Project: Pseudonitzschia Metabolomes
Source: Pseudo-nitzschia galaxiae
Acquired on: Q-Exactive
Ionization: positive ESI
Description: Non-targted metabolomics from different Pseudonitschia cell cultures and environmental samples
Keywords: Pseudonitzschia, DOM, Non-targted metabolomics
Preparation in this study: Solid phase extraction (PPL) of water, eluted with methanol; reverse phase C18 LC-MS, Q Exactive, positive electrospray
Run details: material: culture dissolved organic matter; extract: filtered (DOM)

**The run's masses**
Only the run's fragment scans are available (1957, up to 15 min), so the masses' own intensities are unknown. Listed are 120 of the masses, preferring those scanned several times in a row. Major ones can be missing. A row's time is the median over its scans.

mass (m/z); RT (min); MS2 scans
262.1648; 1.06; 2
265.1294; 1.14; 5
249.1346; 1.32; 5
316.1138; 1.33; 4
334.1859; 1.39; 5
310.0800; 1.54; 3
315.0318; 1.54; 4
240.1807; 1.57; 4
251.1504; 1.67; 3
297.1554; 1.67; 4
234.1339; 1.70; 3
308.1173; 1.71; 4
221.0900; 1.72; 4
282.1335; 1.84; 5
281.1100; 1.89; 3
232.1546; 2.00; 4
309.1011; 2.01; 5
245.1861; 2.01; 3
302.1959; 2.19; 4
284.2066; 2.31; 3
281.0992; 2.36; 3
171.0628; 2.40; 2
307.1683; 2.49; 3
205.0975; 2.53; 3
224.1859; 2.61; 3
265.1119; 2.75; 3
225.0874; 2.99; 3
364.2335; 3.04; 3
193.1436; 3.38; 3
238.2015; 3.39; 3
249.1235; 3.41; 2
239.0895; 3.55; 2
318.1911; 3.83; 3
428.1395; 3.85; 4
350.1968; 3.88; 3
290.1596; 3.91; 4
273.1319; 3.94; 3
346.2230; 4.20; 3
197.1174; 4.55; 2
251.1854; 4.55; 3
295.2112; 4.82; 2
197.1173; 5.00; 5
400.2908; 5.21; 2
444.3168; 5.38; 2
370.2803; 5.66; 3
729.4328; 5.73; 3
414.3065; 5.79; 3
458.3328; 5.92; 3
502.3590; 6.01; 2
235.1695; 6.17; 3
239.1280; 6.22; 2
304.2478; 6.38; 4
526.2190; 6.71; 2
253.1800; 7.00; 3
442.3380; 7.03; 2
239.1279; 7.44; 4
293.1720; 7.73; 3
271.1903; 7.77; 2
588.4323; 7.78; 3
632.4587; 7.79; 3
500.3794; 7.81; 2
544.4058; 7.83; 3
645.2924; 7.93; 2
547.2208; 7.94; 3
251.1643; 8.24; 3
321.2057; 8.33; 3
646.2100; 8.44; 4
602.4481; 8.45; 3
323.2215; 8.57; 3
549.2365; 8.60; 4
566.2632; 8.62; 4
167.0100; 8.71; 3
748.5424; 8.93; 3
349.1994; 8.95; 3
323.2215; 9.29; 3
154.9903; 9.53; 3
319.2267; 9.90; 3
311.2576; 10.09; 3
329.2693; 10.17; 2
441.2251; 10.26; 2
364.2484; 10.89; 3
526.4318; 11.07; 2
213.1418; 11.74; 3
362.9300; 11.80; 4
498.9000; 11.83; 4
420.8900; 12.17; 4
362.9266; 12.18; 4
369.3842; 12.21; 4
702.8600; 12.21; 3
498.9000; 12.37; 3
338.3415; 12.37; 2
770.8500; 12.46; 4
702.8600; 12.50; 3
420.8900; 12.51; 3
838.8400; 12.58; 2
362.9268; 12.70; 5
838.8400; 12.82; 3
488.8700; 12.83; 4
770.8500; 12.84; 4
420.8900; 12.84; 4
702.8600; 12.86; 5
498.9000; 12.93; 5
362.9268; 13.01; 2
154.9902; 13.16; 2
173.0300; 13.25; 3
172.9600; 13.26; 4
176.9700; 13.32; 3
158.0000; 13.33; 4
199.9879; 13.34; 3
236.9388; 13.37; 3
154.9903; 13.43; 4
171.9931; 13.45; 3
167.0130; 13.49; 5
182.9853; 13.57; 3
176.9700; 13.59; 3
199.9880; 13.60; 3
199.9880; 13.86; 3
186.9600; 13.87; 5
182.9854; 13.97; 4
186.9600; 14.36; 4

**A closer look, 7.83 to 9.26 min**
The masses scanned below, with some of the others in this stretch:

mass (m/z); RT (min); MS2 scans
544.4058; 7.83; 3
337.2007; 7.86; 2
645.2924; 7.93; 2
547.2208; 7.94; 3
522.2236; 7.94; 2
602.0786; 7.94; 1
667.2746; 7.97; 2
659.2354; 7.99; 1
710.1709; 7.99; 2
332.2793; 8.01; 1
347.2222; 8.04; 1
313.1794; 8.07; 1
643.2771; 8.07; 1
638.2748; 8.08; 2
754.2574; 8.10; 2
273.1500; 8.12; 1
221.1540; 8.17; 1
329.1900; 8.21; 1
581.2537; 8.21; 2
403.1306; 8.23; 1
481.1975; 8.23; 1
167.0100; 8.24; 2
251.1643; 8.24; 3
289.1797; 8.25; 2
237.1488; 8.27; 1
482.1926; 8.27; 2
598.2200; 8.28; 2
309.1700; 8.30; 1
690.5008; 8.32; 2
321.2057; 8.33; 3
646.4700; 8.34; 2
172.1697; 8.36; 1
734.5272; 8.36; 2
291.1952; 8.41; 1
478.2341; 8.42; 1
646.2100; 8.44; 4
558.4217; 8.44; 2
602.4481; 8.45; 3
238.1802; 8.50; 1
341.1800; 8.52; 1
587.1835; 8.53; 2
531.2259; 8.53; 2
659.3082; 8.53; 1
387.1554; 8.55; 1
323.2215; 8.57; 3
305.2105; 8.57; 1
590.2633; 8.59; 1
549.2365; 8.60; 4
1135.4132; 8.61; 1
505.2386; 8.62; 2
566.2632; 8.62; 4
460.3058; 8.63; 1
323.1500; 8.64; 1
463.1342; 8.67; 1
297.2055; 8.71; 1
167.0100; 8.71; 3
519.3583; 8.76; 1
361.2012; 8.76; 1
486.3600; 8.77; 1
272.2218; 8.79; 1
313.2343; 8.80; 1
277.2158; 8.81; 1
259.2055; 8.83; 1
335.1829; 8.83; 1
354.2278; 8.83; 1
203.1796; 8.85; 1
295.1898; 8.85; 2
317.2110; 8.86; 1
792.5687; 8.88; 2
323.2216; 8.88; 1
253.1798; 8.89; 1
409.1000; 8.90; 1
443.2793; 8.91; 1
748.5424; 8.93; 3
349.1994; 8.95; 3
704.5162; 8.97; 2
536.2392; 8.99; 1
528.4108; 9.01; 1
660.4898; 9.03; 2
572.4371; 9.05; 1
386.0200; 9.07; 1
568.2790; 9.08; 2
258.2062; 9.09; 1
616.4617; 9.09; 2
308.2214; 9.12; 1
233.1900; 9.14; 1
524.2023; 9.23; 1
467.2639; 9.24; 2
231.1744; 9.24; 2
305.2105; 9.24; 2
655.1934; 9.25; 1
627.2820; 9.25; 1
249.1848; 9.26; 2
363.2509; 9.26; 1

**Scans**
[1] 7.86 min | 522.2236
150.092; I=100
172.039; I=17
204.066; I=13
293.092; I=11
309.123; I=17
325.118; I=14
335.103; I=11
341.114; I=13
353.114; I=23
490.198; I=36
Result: Ion C28H32N3O7+, likely [M+H]+ of C28H31N3O7; structure open. (p = 0.97).
Fragment ions: 150.092: C9H12NO+; 172.039: C10H6NO2+; 204.066: C11H10NO3+; 293.092: C17H13N2O3+; 309.123: C18H17N2O3+; 325.118: C18H17N2O4+ (loss of C10H15NO3); 335.103: C19H15N2O4+ (loss of C9H17NO3); 341.114: C18H17N2O5+ (loss of C10H15NO2); 353.114: C19H17N2O5+ (loss of C9H15NO2); 490.198: C27H28N3O6+ (loss of CH4O)

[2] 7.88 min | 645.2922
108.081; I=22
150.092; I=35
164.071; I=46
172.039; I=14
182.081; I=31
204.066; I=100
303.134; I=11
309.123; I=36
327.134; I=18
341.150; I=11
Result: Ion C35H41N4O8+, likely [M+H]+ of C35H40N4O8; structure open. (p = 0.98). Class: Tetrapyrroles and derivatives.
Fragment ions: 108.081: C7H10N+; 150.092: C9H12NO+; 164.071: C9H10NO2+; 172.039: C10H6NO2+; 182.081: C9H12NO3+; 204.066: C11H10NO3+; 303.134: C16H19N2O4+; 309.123: C18H17N2O3+; 327.134: C18H19N2O4+; 341.150: C19H21N2O4+
Candidates for C35H40N4O8 [M+H]+, with the chance of each: CCc1c(Cc2[nH]c3c(c2C)C(=O)C(C(=O)OC)C3c2[nH]c(CC3NC(=O)C(C4CO4)=C3C)c(C)c2CCC(=O)O)[nH]c(C=O)c1C (in silico): 13%; C=CC1=C(C)C(Cc2[nH]c(C3c4[nH]c(Cc5[nH]c(C=O)c(C)c5CCO)c(C)c4C(=O)C3C(=O)OC)c(CCC(=O)O)c2C)NC1=O: 9%; not listed: 78%

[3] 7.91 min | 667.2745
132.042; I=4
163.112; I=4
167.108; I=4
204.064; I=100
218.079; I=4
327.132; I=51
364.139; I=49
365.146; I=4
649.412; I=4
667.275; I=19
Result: Elutes with scan 2, and the two masses fit one molecule, C35H40N4O8, as [M+H]+ there and [M+Na]+ here. The ion is then C35H40N4NaO8+.
Fragment ions: 132.042: C6H7NNaO+; 204.064: C9H11NNaO3+; 218.079: C10H13NNaO3+; 364.139: C18H22NO7+; 667.275: precursor

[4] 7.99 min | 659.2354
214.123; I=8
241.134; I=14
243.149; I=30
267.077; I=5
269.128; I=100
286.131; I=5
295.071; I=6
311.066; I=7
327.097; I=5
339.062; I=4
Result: Candidate ion formulas, none certain: C21H43N2O21+, score 0.24. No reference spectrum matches.

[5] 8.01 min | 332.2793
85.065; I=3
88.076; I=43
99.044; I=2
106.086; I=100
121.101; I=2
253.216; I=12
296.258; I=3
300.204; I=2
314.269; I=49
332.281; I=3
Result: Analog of Lauryl diethanolamide (CCCCCCCCCCCC(=O)N(CCO)CCO); mass difference +44.0262, +C2H4O. Formula C18H37NO4, [M+H]+. Treat the relationship as a lead only.
Fragment ions: 88.076: C4H10NO+; 106.086: C4H12NO2+; 314.269: C18H36NO3+ (loss of H2O); 332.281: precursor

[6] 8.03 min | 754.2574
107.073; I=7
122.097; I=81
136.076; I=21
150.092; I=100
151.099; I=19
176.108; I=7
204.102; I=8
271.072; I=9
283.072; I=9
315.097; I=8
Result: Low-mass fragments fit 150.092 C9H12NO+, 136.076 C8H10NO+, 122.097 C8H12N+. Commonly read as 136.076 (tyrosine immonium), though other structures fit. No confident formula. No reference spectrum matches.

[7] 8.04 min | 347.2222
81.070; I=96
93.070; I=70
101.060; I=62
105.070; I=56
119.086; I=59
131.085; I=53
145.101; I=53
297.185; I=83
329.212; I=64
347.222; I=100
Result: Composition C21H31O4+; not identified further. (p = 1.00).
Fragment ions: 81.070: C6H9+; 93.070: C7H9+; 101.060: C5H9O2+; 105.070: C8H9+; 119.086: C9H11+; 131.085: C10H11+; 145.101: C11H13+; 297.185: C20H25O2+; 329.212: C21H29O3+ (loss of H2O); 347.222: precursor

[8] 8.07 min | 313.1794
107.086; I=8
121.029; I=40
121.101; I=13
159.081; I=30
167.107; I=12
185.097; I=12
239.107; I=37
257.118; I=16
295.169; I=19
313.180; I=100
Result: Composition C20H25O3+; not identified further. (p = 0.99).
Fragment ions: 107.086: C8H11+; 121.029: C7H5O2+ (loss of C13H20O); 121.101: C9H13+ (loss of C11H12O3); 159.081: C11H11O+ (loss of C9H14O2); 167.107: C10H15O2+ (loss of C10H10O); 185.097: C13H13O+ (loss of C7H12O2); 239.107: C16H15O2+ (loss of C4H10O); 257.118: C16H17O3+ (loss of C4H8); 295.169: C20H23O2+ (loss of H2O); 313.180: precursor

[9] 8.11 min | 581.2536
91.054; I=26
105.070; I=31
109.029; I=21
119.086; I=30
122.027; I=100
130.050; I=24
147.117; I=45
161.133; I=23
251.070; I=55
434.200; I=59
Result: Low-mass fragments fit 161.133 C12H17+, 147.117 C11H15+, 130.050 C5H8NO3+, 119.086 C9H11+, 109.029 C6H5O2+, 105.070 C8H9+, 91.054 C7H7+. Commonly read as 91.054 (benzyl or tropylium), though other structures fit. Candidate ion formulas, none certain: C28H41N2O9S+, score 0.27. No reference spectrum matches.

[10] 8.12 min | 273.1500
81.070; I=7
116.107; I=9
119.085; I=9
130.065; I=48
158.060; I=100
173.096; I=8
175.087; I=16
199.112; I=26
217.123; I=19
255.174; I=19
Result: Low-mass fragments fit 119.085 C9H11+, 81.070 C6H9+. No confident formula. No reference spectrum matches.

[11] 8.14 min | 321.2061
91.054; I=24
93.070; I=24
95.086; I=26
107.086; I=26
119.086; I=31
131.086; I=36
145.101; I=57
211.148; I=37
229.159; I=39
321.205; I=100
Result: Level 3: related to the [M+H]+ ion of Verrucarol, CC1=CC2OC3CC(O)C(C)(C2(CO)CC1)C31CO1, with +C4H6 (+54.0470 Da). Ion C19H29O4+, neutral C19H28O4. Treat the relationship as a lead only.
Fragment ions: 91.054: C7H7+; 93.070: C7H9+; 95.086: C7H11+; 107.086: C8H11+; 119.086: C9H11+; 131.086: C10H11+ (loss of C9H18O4); 145.101: C11H13+ (loss of C8H16O4); 211.148: C16H19+; 229.159: C16H21O+ (loss of C3H8O3); 321.205: precursor

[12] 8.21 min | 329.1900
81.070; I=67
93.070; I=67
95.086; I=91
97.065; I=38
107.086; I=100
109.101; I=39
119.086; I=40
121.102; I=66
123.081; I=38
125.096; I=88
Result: Candidate ion formulas, none certain: C24H25O+, score 0.86. Assuming C24H25O+: peaks explained: 125.096 C8H13O+, 123.081 C8H11O+, 121.102 C9H13+, 119.086 C9H11+, 109.101 C8H13+, 107.086 C8H11+, 97.065 C6H9O+, 95.086 C7H11+, 93.070 C7H9+, 81.070 C6H9+. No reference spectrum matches.

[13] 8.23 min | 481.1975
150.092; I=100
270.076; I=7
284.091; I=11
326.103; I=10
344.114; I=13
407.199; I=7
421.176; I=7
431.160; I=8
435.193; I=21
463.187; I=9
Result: Ion C26H29N2O7+, likely [M+H]+ of C26H28N2O7; structure open. (p = 0.88).
Fragment ions: 150.092: C9H12NO+; 270.076: C15H12NO4+; 284.091: C16H14NO4+ (loss of C10H15NO3); 326.103: C18H16NO5+ (loss of C8H13NO2); 344.114: C18H18NO6+ (loss of C8H11NO); 421.176: C24H25N2O5+ (loss of C2H4O2); 431.160: C25H23N2O5+; 435.193: C25H27N2O5+ (loss of CH2O2); 463.187: C26H27N2O6+ (loss of H2O)

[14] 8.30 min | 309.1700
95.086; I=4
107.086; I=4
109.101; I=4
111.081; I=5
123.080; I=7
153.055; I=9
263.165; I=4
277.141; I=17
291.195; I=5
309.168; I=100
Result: Neutral losses: CH2O2 to 263.165. Low-mass fragments fit 153.055 C8H9O3+, 123.080 C8H11O+, 111.081 C7H11O+, 109.101 C8H13+, 107.086 C8H11+, 95.086 C7H11+. No confident formula. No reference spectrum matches.

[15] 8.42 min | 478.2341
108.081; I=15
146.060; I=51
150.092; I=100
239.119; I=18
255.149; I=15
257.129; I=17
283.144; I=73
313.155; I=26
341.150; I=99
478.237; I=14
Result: Composition C27H32N3O5+; not identified further. (p = 0.94).
Fragment ions: 108.081: C7H10N+; 146.060: C9H8NO+; 150.092: C9H12NO+; 239.119: C15H15N2O+; 255.149: C16H19N2O+; 257.129: C15H17N2O2+; 283.144: C17H19N2O2+ (loss of C10H13NO3); 313.155: C18H21N2O3+ (loss of C9H11NO2); 341.150: C19H21N2O4+ (loss of C8H11NO); 478.237: precursor

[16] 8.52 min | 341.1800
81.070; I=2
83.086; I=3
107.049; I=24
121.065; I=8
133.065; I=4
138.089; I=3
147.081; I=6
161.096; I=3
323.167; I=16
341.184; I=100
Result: Low-mass fragments fit 121.065 C8H9O+, 107.049 C7H7O+, 83.086 C6H11+, 81.070 C6H9+. No confident formula. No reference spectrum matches.

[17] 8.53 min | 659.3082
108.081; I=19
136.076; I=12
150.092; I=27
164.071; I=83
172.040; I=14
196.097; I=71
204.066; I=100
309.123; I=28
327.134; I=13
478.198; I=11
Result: Low-mass fragments fit 150.092 C9H12NO+, 136.076 C8H10NO+, 108.081 C7H10N+. Candidate ion formulas, none certain: C36H43N4O8+, score 0.22. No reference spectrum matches.

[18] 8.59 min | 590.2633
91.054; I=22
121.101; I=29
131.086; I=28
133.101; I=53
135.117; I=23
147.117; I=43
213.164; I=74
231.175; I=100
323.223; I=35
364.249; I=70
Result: Ion formula probably C27H44NO11S+. This ion alone may not settle the call. (p = 0.72).
Fragment ions: 91.054: C7H7+; 121.101: C9H13+; 131.086: C10H11+; 133.101: C10H13+; 135.117: C10H15+; 147.117: C11H15+; 213.164: C16H21+; 231.175: C16H23O+; 323.223: C19H31O4+; 364.249: C21H34NO4+

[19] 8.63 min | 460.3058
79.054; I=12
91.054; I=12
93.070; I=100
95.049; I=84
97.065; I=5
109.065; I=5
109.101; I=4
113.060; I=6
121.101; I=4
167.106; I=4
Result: Composition C27H42NO5+; not identified further. (p = 0.99).
Fragment ions: 79.054: C6H7+; 91.054: C7H7+; 93.070: C7H9+; 95.049: C6H7O+; 97.065: C6H9O+; 109.065: C7H9O+; 113.060: C6H9O2+; 121.101: C9H13+

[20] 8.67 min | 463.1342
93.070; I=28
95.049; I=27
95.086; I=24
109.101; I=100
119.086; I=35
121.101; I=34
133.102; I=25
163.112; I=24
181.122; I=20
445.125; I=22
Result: Neutral losses: H2O to 445.125. Candidate ion formulas, none certain: C21H23N2O10+, score 0.57. The first would be C21H22N2O10 as [M+H]+. Assuming C21H23N2O10+: fragment formulas: 445.125 C21H21N2O9+, 181.122 C11H17O2+, 163.112 C11H15O+, 133.102 C10H13+, 121.101 C9H13+, 119.086 C9H11+, 109.101 C8H13+, 95.086 C7H11+, 95.049 C6H7O+, 93.070 C7H9+. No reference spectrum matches.

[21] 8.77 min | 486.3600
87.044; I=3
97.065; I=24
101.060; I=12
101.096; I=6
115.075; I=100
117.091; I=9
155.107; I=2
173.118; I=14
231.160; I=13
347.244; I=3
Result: Low-mass fragments fit 173.118 C9H17O3+, 117.091 C6H13O2+, 115.075 C6H11O2+, 101.096 C6H13O+, 101.060 C5H9O2+, 97.065 C6H9O+. Candidate ion formulas, none certain: C30H48NO4+, score 0.39; C27H52NO4S+, score 0.18. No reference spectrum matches.

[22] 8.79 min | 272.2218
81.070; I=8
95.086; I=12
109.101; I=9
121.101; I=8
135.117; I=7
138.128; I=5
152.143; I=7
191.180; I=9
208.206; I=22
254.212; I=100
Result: Ion C15H30NO3+, likely [M+H]+ of C15H29NO3; structure open. (p = 0.98).
Fragment ions: 81.070: C6H9+ (loss of C9H21NO3); 95.086: C7H11+ (loss of C8H19NO3); 109.101: C8H13+ (loss of C7H17NO3); 121.101: C9H13+; 135.117: C10H15+; 138.128: C9H16N+ (loss of C6H14O3); 152.143: C10H18N+ (loss of C5H12O3); 191.180: C14H23+; 208.206: C14H26N+ (loss of CH2O2 + H2O); 254.212: C15H28NO2+ (loss of H2O)
Candidates for C15H29NO3 [M+H]+, with the chance of each: 15-amino-15-oxopentadecanoic acid, NC(=O)CCCCCCCCCCCCCC(=O)O (in silico): 16%; not listed: 84%

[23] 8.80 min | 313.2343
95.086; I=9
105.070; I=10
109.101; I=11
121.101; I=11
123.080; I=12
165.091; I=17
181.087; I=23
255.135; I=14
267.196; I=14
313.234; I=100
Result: Low-mass fragments fit 109.101 C8H13+, 105.070 C8H9+, 95.086 C7H11+. No confident formula. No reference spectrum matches.

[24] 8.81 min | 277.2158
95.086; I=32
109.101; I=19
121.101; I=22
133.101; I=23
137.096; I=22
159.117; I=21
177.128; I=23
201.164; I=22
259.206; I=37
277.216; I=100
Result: Composition C18H29O2+; not identified further. (p = 1.00).
Fragment ions: 95.086: C7H11+ (loss of C11H18O2); 109.101: C8H13+ (loss of C10H16O2); 121.101: C9H13+ (loss of C9H16O2); 133.101: C10H13+ (loss of C8H16O2); 137.096: C9H13O+ (loss of C9H16O); 159.117: C12H15+ (loss of C6H14O2); 177.128: C12H17O+ (loss of C6H12O); 201.164: C15H21+ (loss of C3H8O2); 259.206: C18H27O+ (loss of H2O); 277.216: precursor

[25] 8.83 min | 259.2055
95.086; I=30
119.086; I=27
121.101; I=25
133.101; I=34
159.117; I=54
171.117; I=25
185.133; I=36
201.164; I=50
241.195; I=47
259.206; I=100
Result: Composition C18H27O+; not identified further. (p = 1.00).
Fragment ions: 95.086: C7H11+ (loss of C11H16O); 119.086: C9H11+ (loss of C9H16O); 121.101: C9H13+ (loss of C9H14O); 133.101: C10H13+ (loss of C8H14O); 159.117: C12H15+ (loss of C6H12O); 171.117: C13H15+ (loss of C5H12O); 185.133: C14H17+ (loss of C4H10O); 201.164: C15H21+ (loss of C3H6O); 241.195: C18H25+ (loss of H2O); 259.206: precursor

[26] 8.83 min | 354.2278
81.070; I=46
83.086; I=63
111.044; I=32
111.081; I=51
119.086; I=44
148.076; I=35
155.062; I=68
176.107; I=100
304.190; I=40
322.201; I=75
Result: Ion C19H32NO5+, likely [M+H]+ of C19H31NO5; structure open. (p = 0.83).
Fragment ions: 81.070: C6H9+; 83.086: C6H11+; 111.044: C6H7O2+; 111.081: C7H11O+; 119.086: C9H11+; 148.076: C9H10NO+; 176.107: C11H14NO+ (loss of C8H18O4); 304.190: C18H26NO3+; 322.201: C18H28NO4+ (loss of CH4O)

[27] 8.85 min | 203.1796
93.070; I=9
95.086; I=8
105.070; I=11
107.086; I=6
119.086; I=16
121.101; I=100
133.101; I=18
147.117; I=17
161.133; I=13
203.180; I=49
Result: Composition C15H23+; not identified further. (p = 1.00).
Fragment ions: 93.070: C7H9+ (loss of C8H14); 95.086: C7H11+ (loss of C8H12); 105.070: C8H9+ (loss of C7H14); 107.086: C8H11+ (loss of C7H12); 119.086: C9H11+ (loss of C6H12); 121.101: C9H13+ (loss of C6H10); 133.101: C10H13+ (loss of C5H10); 147.117: C11H15+ (loss of C4H8); 161.133: C12H17+ (loss of C3H6); 203.180: precursor

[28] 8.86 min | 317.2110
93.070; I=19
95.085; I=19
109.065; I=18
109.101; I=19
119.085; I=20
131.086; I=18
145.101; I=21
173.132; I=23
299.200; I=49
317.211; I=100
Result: Composition C20H29O3+; not identified further. (p = 1.00).
Fragment ions: 93.070: C7H9+; 95.085: C7H11+; 109.065: C7H9O+; 109.101: C8H13+; 119.085: C9H11+ (loss of C11H18O3); 131.086: C10H11+ (loss of C10H18O3); 145.101: C11H13+ (loss of C9H16O3); 173.132: C13H17+ (loss of C7H12O3); 299.200: C20H27O2+ (loss of H2O); 317.211: precursor
Candidates for C20H28O3 [M+H]+, with the chance of each: hydroxyretinoate, CC(C=CC1=C(C)C(O)CCC1(C)C)=CC=CC(C)=CC(=O)O: 39%; 5,6-epoxyretinoate, CC(C=CC12OC1(C)CCCC2(C)C)=CC=CC(C)=CC(=O)O: 5%; 18-hydroxyretinoate, CC(C=CC1=C(CO)CCCC1(C)C)=CC=CC(C)=CC(=O)O: 3%; not listed: 53%

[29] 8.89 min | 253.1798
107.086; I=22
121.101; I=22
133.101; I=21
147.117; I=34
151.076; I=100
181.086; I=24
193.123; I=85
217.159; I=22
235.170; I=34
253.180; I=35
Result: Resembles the [M+H]+ spectrum of b-Caryophyllene oxide (C=C1CCC2OC2(C)CCC2C1CC2(C)C, m/z 221.1900); the precursor differs by +O2. That gives C15H24O3 ([M+H]+). The formula is firmer than the structure.
Fragment ions: 107.086: C8H11+ (loss of C7H14O3); 121.101: C9H13+ (loss of C6H12O3); 133.101: C10H13+ (loss of C5H12O3); 147.117: C11H15+ (loss of C4H10O3); 151.076: C9H11O2+ (loss of C6H14O); 193.123: C12H17O2+ (loss of C3H8O); 235.170: C15H23O2+ (loss of H2O); 253.180: precursor

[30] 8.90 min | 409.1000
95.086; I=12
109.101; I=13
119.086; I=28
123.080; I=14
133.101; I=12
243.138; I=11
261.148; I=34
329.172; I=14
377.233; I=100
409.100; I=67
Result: Low-mass fragments fit 133.101 C10H13+, 123.080 C8H11O+, 119.086 C9H11+, 109.101 C8H13+, 95.086 C7H11+. No confident formula. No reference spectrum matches.

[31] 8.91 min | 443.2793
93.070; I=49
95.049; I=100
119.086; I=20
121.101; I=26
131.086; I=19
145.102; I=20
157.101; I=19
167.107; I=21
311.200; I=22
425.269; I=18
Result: Composition C27H39O5+; not identified further. (p = 1.00).
Fragment ions: 93.070: C7H9+; 95.049: C6H7O+; 119.086: C9H11+; 121.101: C9H13+; 131.086: C10H11+; 145.102: C11H13+; 157.101: C12H13+; 167.107: C10H15O2+; 311.200: C21H27O2+ (loss of C6H12O3); 425.269: C27H37O4+ (loss of H2O)

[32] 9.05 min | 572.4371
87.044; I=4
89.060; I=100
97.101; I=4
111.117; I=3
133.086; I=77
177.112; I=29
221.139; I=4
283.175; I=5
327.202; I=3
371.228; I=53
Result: Ion C28H62NO10+, likely [M+NH4]+ of C28H58O10; structure open. (p = 0.97).
Fragment ions: 89.060: C4H9O2+; 133.086: C6H13O3+; 177.112: C8H17O4+; 283.175: C12H27O7+; 371.228: C16H35O9+
Candidates for C28H58O10 [M+NH4]+, with the chance of each: CCCCCCCCCCC(O)COCCOCCOCCOCCOCCOCCOCCOCCO: 19%; OCCCCCCCCCCCCOCCOCCOCCOCCOCCOCCOCCOCCO (in silico): 11%; not listed: 70%

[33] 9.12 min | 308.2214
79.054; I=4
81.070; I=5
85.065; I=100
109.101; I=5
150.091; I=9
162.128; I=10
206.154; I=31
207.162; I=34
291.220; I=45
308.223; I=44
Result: Ion formula probably C18H30NO3+. (p = 0.64).
Fragment ions: 79.054: C6H7+; 81.070: C6H9+; 85.065: C5H9O+; 109.101: C8H13+ (loss of C10H17NO3); 150.091: C9H12NO+ (loss of C9H18O2); 162.128: C11H16N+ (loss of C7H14O3); 206.154: C13H20NO+ (loss of C5H10O2); 207.162: C13H21NO+•; 291.220: C18H29NO2+•; 308.223: precursor

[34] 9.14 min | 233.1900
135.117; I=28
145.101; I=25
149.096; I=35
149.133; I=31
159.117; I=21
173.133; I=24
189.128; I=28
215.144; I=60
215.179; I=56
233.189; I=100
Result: Composition C16H25O+; not identified further. (p = 1.00).
Fragment ions: 135.117: C10H15+ (loss of C6H10O); 145.101: C11H13+ (loss of C5H12O); 149.096: C10H13O+ (loss of C6H12); 149.133: C11H17+ (loss of C5H8O); 159.117: C12H15+ (loss of C4H10O); 173.133: C13H17+ (loss of C3H8O); 189.128: C13H17O+ (loss of C3H8); 215.179: C16H23+ (loss of H2O); 233.189: precursor

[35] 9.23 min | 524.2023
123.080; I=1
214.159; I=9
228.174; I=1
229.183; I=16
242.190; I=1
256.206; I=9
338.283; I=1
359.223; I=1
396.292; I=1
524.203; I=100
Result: Candidate ion formulas, none certain: C27H30N3O8+, score 0.28. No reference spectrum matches.

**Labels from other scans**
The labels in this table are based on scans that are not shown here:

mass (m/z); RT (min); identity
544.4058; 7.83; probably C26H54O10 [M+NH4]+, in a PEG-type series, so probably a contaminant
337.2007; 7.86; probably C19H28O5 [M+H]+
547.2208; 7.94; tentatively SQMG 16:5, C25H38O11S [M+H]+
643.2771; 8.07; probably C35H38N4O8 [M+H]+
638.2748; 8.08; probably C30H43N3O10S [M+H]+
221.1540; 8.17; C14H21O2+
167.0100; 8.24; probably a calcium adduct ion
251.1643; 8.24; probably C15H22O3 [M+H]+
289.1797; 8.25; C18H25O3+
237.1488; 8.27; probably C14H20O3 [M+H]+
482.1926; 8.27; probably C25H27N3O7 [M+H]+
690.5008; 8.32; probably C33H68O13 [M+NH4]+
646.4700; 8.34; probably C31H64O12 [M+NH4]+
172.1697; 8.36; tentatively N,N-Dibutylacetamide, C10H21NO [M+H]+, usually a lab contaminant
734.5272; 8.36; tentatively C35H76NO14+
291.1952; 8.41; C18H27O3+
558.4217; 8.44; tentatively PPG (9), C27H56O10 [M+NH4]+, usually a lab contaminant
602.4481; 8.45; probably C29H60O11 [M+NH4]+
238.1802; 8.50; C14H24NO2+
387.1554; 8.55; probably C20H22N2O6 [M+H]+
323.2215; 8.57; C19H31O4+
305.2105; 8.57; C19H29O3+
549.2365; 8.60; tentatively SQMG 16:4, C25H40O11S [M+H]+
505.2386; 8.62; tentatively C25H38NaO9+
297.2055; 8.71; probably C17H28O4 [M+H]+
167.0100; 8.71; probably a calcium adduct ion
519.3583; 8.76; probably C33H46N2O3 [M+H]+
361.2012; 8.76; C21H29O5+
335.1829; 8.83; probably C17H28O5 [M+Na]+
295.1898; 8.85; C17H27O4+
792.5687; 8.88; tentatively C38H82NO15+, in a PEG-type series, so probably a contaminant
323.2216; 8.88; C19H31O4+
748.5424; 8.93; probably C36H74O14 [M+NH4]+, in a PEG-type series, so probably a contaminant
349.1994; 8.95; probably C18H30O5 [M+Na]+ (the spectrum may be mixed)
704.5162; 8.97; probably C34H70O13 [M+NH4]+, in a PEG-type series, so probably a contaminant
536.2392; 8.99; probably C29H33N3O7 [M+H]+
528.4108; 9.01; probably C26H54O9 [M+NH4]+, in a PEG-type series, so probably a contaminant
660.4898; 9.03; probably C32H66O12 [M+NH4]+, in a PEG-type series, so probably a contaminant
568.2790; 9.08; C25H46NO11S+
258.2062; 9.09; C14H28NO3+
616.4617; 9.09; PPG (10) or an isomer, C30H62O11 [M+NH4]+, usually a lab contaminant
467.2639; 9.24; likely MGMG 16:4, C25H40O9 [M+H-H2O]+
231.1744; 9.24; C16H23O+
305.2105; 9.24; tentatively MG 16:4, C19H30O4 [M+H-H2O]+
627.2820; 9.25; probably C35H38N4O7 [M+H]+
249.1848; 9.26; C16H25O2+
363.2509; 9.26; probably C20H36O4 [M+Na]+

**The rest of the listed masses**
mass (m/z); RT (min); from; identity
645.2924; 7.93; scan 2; probably C35H40N4O8 [M+H]+
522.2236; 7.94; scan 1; probably C28H31N3O7 [M+H]+
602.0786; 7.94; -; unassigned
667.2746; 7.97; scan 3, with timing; probably [M+Na]+ of the molecule that gives 645.2924 (C35H40N4O8)
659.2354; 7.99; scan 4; unassigned
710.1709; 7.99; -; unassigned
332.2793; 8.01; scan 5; probably C18H37NO4 [M+H]+
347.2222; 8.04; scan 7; C21H31O4+
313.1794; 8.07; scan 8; C20H25O3+
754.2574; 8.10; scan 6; unassigned
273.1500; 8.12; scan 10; unassigned
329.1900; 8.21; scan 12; unassigned
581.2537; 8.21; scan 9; unassigned
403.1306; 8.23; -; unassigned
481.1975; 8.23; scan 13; probably C26H28N2O7 [M+H]+
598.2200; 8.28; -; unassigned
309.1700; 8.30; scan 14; unassigned
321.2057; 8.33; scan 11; probably C19H28O4 [M+H]+
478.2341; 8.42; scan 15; C27H32N3O5+
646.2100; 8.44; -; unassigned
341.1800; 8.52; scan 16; unassigned
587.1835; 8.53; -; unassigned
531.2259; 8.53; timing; probably [M+H-H2O]+ of the molecule that gives 549.2365 (tentatively SQMG 16:4)
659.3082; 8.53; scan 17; unassigned
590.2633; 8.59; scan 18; tentatively C27H44NO11S+
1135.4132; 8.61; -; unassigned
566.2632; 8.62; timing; probably [M+NH4]+ of the molecule that gives 549.2365 (tentatively SQMG 16:4)
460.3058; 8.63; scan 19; C27H42NO5+
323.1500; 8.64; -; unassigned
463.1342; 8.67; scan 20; unassigned
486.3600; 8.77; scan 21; unassigned
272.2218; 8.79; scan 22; probably C15H29NO3 [M+H]+
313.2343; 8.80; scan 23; unassigned
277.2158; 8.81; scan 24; C18H29O2+
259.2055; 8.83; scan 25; C18H27O+
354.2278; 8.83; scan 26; probably C19H31NO5 [M+H]+
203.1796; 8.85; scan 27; C15H23+
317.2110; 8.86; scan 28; C20H29O3+
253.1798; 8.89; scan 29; probably C15H24O3 [M+H]+
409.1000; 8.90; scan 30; unassigned
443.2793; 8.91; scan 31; C27H39O5+
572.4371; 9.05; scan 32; probably C28H58O10 [M+NH4]+, in a PEG-type series, so probably a contaminant
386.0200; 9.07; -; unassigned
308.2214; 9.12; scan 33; tentatively C18H30NO3+
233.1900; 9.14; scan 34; C16H25O+
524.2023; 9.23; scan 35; unassigned
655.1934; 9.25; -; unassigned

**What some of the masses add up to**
- At 7.93 min, 2 masses probably come from one molecule, C35H40N4O8: 645.2924 [M+H]+ and 667.2746 [M+Na]+.
- At 8.60 min, 3 masses probably come from one molecule, tentatively SQMG 16:4 (C25H40O11S): 549.2365 [M+H]+, 566.2632 [M+NH4]+ and 531.2259 [M+H-H2O]+.